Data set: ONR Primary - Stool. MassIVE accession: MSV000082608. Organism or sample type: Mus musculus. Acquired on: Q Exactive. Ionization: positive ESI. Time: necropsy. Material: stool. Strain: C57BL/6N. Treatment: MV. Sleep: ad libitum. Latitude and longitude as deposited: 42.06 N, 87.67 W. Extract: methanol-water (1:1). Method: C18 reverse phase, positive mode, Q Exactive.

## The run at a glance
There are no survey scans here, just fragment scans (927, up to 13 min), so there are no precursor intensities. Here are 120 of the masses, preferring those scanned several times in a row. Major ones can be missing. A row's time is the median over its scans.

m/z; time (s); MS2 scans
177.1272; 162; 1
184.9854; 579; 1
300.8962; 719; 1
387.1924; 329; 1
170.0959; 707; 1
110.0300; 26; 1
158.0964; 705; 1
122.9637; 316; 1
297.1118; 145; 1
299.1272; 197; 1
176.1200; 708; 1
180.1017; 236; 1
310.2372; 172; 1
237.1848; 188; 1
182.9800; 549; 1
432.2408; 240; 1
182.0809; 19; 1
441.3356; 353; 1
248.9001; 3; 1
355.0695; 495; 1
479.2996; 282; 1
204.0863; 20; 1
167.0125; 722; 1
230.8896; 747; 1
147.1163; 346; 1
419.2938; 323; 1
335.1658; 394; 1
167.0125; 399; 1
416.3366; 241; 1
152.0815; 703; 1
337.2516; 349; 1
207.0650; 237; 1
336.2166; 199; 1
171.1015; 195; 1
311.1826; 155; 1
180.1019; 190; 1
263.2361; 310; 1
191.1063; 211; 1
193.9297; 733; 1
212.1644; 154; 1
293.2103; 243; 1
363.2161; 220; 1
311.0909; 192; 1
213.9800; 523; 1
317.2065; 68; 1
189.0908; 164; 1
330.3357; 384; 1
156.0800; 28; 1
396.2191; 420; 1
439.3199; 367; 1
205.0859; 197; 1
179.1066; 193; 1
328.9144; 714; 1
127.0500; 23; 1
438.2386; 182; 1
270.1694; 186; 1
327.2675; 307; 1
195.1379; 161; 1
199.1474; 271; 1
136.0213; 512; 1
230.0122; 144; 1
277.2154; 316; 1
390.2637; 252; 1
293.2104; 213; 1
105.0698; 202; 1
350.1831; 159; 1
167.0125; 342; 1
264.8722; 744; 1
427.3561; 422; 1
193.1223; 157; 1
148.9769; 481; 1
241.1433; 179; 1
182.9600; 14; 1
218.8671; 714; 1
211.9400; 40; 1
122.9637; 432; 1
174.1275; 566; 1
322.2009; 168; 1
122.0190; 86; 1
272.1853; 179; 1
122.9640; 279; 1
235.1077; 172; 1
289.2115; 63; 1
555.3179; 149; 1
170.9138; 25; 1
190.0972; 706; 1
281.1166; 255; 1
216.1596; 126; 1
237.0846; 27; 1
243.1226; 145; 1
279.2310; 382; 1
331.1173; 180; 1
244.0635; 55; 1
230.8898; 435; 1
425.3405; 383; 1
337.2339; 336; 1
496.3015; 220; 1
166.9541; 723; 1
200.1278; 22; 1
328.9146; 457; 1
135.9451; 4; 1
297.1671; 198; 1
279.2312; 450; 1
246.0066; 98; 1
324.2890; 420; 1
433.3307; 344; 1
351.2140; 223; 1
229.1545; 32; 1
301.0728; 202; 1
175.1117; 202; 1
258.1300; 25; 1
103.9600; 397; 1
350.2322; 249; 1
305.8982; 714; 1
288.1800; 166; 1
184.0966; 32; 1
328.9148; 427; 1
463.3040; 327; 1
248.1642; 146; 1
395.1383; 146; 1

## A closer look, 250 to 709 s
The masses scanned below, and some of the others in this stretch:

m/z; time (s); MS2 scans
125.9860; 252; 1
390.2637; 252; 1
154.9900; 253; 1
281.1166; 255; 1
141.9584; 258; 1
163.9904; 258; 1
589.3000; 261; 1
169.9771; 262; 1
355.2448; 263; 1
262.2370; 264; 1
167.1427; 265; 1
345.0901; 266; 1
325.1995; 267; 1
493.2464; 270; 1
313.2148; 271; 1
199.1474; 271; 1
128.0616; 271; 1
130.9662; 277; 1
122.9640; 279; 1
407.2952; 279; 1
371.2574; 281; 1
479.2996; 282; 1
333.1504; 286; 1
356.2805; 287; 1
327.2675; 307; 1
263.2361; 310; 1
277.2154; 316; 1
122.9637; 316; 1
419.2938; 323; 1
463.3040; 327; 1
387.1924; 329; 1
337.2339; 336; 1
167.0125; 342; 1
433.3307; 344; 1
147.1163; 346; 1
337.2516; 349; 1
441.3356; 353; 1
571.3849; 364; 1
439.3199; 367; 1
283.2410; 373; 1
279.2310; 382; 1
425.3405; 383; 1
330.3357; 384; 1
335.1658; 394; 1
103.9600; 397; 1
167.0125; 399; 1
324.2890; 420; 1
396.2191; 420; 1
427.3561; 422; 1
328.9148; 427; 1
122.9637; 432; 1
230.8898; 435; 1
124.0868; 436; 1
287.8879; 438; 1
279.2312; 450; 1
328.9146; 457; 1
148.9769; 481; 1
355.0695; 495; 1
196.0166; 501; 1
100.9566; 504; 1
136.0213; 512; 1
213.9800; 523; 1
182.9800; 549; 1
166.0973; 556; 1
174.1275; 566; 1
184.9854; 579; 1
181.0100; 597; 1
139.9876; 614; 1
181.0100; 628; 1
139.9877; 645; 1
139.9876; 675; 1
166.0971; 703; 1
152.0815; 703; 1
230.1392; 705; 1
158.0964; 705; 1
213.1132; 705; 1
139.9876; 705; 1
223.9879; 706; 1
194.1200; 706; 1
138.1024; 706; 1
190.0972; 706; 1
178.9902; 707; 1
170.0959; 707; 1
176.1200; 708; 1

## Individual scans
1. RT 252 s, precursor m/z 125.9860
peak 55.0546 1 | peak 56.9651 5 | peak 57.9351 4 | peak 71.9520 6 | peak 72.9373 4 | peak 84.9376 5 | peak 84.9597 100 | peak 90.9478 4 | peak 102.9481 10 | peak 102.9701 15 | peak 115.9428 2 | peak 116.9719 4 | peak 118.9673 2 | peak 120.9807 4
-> Reads as inorganic or metal-containing ion. (p = 0.80)

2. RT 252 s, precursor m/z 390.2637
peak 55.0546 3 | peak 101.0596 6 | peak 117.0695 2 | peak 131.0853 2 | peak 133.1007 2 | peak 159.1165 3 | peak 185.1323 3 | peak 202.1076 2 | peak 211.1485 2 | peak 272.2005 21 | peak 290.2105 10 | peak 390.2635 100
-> Likely formula C23H35NO4 ([M+H]+, ion C23H36NO4+). A better scan would help confirm this. (p = 0.82).
Peak assignments: m/z 55.0546 C4H7+; m/z 101.0596 C5H9O2+; m/z 117.0695 C9H9+; m/z 131.0853 C10H11+; m/z 133.1007 C10H13+; m/z 159.1165 C12H15+; m/z 185.1323 C14H17+; m/z 202.1076 C9H16NO4+; m/z 211.1485 C16H19+; m/z 272.2005 C18H26NO+; m/z 290.2105 C18H28NO2+; m/z 390.2635 precursor

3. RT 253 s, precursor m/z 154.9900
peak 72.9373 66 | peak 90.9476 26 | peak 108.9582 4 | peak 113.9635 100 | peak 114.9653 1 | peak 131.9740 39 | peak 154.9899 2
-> Reads as inorganic or metal-containing ion. (p = 0.80)

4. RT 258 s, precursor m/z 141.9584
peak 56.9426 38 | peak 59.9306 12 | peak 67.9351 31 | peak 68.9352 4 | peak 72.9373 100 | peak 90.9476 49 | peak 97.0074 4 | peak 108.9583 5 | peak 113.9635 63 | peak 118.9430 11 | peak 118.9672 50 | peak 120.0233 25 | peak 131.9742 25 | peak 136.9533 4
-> Reads as inorganic or metal-containing ion. (p = 0.80)

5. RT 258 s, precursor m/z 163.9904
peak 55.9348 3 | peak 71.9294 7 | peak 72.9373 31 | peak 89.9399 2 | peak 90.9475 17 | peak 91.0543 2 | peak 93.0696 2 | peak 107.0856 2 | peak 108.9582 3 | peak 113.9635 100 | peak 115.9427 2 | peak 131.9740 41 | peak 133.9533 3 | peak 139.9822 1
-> Reads as inorganic or metal-containing ion. (p = 0.80)

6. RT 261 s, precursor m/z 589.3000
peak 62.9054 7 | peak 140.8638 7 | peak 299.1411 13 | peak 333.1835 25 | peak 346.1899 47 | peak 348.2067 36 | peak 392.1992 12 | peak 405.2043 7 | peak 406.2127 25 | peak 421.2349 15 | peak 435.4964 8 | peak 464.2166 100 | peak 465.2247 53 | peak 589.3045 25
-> Likely formula C33H40N4O6 ([M+H]+, ion C33H41N4O6+). (p = 0.82). Class: Tetrapyrroles and derivatives.
Ranked candidates for C33H40N4O6 [M+H]+: CC=C1C(=CC2=NC(=Cc3[nH]c(CC4NC(=O)C(CC)=C4C)c(C)c3CCC(=O)O)C(CCC(=O)O)=C2C)NC(=O)C1C (in silico) (10%); none of these (90%)
Peak assignments: m/z 299.1411 C20H17N3+•; m/z 333.1835 C23H25O2+; m/z 346.1899 C22H24N3O+; m/z 348.2067 C22H26N3O+; m/z 406.2127 C24H28N3O3+; m/z 421.2349 C25H31N3O3+•; m/z 464.2166 C26H30N3O5+; m/z 589.3045 precursor

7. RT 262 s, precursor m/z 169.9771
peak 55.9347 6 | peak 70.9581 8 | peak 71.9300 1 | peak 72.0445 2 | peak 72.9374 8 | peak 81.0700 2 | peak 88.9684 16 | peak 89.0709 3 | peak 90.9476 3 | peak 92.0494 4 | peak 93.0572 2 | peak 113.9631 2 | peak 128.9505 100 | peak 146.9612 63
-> Reads as inorganic or metal-containing ion. (p = 0.80)

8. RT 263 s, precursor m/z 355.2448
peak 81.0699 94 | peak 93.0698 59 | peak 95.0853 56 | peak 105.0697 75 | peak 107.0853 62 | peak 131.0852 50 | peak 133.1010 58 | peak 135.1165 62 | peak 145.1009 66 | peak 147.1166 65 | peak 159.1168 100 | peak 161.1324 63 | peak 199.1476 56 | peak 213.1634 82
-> Low-mass fragments fit 161.1324 C12H17+, 159.1168 C12H15+, 147.1166 C11H15+, 145.1009 C11H13+, 135.1165 C10H15+, 133.1010 C10H13+, 131.0852 C10H11+, 107.0853 C8H11+, 105.0697 C8H9+, 95.0853 C7H11+, 93.0698 C7H9+, 81.0699 C6H9+. Tentative formulas, best first: C24H35S+ 0.09. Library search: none.

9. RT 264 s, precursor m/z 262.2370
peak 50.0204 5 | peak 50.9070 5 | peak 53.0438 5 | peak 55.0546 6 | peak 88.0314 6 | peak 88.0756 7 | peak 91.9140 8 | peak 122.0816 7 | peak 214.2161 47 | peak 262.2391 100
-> Tentative formulas, best first: C14H32NO3+ 0.55. Assuming C14H32NO3+: fragment formulas: 214.2161 C13H28NO+, 122.0816 C4H12NO3+, 88.0756 C4H10NO+, 55.0546 C4H7+. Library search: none.

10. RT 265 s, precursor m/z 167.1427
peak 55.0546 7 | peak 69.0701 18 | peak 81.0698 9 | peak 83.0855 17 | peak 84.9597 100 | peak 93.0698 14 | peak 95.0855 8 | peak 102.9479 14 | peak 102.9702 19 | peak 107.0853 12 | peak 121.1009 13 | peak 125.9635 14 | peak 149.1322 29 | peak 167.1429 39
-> The ion is C11H19O+.

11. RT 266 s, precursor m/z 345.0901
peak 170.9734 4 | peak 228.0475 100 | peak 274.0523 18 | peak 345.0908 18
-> Likely formula C17H16N2O4S ([M+H]+, ion C17H17N2O4S+). A better scan would help confirm this. (p = 0.75).
Peak assignments: m/z 228.0475 C13H10NOS+; m/z 274.0523 C14H12NO3S+; m/z 345.0908 precursor

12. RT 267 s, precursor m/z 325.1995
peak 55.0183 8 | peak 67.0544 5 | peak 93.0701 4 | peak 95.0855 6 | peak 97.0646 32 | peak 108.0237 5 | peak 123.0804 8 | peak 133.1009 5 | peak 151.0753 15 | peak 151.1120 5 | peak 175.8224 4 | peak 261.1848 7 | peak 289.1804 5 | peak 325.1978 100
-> Mass differences fit CH2O2 + H2O to 261.1848. Tentative formulas, best first: C18H29O5+ 0.61. Assuming C18H29O5+: fragment formulas: 289.1804 C18H25O3+, 261.1848 C17H25O2+, 151.1120 C10H15O+, 151.0753 C9H11O2+, 133.1009 C10H13+, 123.0804 C8H11O+, 97.0646 C6H9O+, 95.0855 C7H11+, 93.0701 C7H9+, 67.0544 C5H7+, 55.0183 C3H3O+. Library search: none.

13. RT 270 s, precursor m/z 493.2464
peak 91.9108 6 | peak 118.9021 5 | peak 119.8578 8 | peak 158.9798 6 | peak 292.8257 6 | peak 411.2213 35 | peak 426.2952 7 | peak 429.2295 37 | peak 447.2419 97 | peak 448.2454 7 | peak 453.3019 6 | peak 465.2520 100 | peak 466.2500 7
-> Mass differences fit CO to 465.2520, CH2O2 to 447.2419, CH2O2 + H2O to 429.2295. No formula scored well. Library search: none.

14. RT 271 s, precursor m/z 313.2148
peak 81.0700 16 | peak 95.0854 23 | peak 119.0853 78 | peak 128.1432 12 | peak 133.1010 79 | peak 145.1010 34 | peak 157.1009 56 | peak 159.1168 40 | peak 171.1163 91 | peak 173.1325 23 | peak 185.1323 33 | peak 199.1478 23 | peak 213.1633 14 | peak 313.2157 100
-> Tentative composition C21H29O2+. (p = 0.81).
Peak assignments: m/z 81.0700 C6H9+; m/z 95.0854 C7H11+; m/z 119.0853 C9H11+; m/z 133.1010 C10H13+; m/z 145.1010 C11H13+; m/z 157.1009 C12H13+; m/z 159.1168 C12H15+; m/z 171.1163 C13H15+; m/z 173.1325 C13H17+; m/z 185.1323 C14H17+; m/z 199.1478 C15H19+; m/z 213.1633 C16H21+; m/z 313.2157 precursor

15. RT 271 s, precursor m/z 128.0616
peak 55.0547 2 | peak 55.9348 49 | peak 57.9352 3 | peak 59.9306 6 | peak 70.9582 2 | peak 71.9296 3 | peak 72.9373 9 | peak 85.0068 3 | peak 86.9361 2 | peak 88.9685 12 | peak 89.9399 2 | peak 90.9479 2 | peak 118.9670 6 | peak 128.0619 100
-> Reads as inorganic or metal-containing ion. A better scan would help confirm this. (p = 0.78)

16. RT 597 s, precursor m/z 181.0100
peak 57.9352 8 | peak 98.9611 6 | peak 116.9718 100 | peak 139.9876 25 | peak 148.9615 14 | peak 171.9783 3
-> Reads as inorganic or metal-containing ion. (p = 0.80)

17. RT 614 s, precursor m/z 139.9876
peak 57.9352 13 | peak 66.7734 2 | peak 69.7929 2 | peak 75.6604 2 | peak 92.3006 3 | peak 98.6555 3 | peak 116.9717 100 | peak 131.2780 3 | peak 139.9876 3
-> Reads as inorganic or metal-containing ion. A better scan would help confirm this. (p = 0.78)

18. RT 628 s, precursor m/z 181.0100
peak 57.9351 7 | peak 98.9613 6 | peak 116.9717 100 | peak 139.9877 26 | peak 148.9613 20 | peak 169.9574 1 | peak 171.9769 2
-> Reads as inorganic or metal-containing ion. (p = 0.80)

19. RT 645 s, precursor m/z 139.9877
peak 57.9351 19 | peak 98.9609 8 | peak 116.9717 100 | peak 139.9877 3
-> Reads as inorganic or metal-containing ion. (p = 0.80)

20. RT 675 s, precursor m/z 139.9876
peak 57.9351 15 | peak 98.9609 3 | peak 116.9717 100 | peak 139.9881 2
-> Reads as inorganic or metal-containing ion. (p = 0.80)

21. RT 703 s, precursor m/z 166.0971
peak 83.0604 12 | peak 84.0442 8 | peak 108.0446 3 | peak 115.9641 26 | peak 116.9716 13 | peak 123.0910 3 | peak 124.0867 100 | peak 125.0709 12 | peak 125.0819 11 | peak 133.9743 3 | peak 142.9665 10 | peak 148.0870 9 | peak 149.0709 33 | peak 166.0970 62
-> Likely formula C8H11N3O ([M+H]+, ion C8H12N3O+). (p = 0.87).
Ranked candidates for C8H11N3O [M+H]+: N-(2,5-dimethylpyrimidin-4-yl)acetamide, CC(=O)Nc1nc(C)ncc1C (in silico) (8%); N-(4,6-dimethylpyrimidin-2-yl)acetamide, CC(=O)Nc1nc(C)cc(C)n1 (4%); none of these (88%)
Peak assignments: m/z 83.0604 C4H7N2+; m/z 84.0442 C4H6NO+; m/z 124.0867 C6H10N3+; m/z 125.0709 C6H9N2O+; m/z 148.0870 C8H10N3+; m/z 149.0709 C8H9N2O+; m/z 166.0970 precursor

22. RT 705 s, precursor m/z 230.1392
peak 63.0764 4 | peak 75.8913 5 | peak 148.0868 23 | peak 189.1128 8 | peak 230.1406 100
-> The ion is C12H16N5+. A better scan would help confirm this. (p = 0.93).
Peak assignments: m/z 148.0868 C8H10N3+; m/z 189.1128 C10H13N4+; m/z 230.1406 precursor

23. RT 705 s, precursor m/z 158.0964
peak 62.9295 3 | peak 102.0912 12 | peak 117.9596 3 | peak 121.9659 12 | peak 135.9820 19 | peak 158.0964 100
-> Reads as inorganic or metal-containing ion. A better scan would help confirm this. (p = 0.76)

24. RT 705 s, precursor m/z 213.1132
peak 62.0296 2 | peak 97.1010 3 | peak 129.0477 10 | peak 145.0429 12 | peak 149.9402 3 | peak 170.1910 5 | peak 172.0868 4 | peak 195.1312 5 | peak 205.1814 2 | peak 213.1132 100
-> Tentative composition C12H13N4+. A better scan would help confirm this.

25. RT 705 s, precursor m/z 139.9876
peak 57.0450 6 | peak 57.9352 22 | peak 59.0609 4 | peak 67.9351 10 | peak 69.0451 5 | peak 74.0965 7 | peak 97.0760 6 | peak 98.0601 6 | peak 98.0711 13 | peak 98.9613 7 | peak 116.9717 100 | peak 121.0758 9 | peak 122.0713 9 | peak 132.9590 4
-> Likely nickel adduct ion: NiC4H6N2+. (p = 0.60)

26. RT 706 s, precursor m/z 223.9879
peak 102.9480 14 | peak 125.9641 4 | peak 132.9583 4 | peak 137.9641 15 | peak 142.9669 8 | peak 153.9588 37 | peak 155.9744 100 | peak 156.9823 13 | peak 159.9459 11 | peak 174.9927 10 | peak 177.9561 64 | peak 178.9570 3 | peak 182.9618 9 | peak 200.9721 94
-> Reads as inorganic or metal-containing ion. (p = 0.80)

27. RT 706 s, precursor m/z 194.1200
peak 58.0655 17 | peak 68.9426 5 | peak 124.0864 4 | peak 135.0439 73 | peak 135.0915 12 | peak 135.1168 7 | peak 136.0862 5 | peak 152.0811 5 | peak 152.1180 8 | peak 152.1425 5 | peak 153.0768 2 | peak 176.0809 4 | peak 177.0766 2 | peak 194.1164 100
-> Likely formula C11H15NO2 ([M+H]+, ion C11H16NO2+). (p = 0.85).
Peak assignments: m/z 58.0655 C3H8N+; m/z 135.0439 C8H7O2+; m/z 135.1168 C10H15+; m/z 194.1164 precursor

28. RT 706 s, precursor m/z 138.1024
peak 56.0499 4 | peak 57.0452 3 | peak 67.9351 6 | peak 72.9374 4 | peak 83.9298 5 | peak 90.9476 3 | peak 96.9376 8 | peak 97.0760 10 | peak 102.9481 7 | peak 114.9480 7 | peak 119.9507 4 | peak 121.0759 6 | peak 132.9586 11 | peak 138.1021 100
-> The ion is C7H12N3+.

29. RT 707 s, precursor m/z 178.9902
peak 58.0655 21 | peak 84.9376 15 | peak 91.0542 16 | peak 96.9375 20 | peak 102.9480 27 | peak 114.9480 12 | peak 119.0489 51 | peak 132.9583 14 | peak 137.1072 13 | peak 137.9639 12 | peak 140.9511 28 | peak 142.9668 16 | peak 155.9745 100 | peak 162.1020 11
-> Reads as inorganic or metal-containing ion. (p = 0.80)

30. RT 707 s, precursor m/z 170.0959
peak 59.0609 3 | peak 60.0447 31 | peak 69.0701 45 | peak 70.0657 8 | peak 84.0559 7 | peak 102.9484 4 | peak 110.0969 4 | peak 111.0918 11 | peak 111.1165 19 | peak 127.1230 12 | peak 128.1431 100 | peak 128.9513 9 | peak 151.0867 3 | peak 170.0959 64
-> The ion is C12H12N+.

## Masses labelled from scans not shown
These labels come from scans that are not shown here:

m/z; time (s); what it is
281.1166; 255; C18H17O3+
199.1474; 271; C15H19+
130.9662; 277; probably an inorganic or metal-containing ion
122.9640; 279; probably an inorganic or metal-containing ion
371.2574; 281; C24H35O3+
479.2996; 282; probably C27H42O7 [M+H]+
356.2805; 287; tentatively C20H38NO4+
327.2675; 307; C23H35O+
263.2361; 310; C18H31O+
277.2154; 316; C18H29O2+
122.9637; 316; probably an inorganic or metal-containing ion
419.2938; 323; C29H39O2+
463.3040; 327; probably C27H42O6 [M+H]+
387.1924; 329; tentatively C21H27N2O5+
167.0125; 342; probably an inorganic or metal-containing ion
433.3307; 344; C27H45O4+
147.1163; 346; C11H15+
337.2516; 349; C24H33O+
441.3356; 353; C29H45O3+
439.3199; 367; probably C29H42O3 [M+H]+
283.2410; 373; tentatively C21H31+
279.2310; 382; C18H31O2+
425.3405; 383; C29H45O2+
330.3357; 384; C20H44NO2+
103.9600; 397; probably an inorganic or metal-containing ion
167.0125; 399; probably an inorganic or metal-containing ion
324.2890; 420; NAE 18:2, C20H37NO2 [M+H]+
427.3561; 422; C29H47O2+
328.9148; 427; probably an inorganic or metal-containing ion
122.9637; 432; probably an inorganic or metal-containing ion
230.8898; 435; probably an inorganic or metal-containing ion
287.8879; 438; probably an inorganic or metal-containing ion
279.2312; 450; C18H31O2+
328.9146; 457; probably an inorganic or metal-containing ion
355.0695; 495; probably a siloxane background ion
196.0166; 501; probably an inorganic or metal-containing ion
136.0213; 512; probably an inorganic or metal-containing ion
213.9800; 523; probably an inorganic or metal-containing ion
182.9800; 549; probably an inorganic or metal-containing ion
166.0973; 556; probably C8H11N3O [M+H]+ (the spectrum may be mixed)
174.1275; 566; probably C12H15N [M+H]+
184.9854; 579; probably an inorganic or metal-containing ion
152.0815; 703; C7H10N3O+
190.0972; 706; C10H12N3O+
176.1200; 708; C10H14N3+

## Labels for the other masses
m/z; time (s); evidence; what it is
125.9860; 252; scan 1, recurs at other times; probably an inorganic or metal-containing ion (perhaps background, or a peak's tail)
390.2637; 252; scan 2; probably C23H35NO4 [M+H]+
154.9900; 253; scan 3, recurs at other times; probably an inorganic or metal-containing ion (perhaps background, or a peak's tail)
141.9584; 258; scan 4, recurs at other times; probably an inorganic or metal-containing ion (perhaps background, or a peak's tail)
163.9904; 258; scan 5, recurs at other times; probably an inorganic or metal-containing ion (perhaps background, or a peak's tail)
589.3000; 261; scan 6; probably C33H40N4O6 [M+H]+
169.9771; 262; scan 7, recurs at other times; probably an inorganic or metal-containing ion (perhaps background, or a peak's tail)
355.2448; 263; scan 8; unassigned
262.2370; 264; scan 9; unassigned
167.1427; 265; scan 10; probably C11H19O+
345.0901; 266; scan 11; probably C17H16N2O4S [M+H]+
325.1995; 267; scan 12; unassigned
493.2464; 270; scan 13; unassigned
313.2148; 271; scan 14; tentatively C21H29O2+
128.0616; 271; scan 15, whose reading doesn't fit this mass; unassigned
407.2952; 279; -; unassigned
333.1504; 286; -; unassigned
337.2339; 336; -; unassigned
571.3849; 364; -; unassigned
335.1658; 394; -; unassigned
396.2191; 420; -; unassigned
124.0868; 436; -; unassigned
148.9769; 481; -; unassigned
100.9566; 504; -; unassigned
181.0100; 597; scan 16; probably an inorganic or metal-containing ion
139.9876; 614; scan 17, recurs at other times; probably an inorganic or metal-containing ion (perhaps background, or a peak's tail)
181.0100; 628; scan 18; probably an inorganic or metal-containing ion
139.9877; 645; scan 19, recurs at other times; probably an inorganic or metal-containing ion (perhaps background, or a peak's tail)
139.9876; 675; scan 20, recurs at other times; probably an inorganic or metal-containing ion (perhaps background, or a peak's tail)
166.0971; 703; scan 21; probably C8H11N3O [M+H]+
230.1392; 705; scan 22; probably C12H16N5+
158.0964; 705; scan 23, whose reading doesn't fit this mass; unassigned
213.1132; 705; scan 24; tentatively C12H13N4+
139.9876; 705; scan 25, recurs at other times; probably a nickel adduct ion (perhaps background, or a peak's tail)
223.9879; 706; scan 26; probably an inorganic or metal-containing ion
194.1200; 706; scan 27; probably C11H15NO2 [M+H]+
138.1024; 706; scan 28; probably C7H12N3+
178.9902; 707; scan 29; probably an inorganic or metal-containing ion
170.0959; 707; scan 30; probably C12H12N+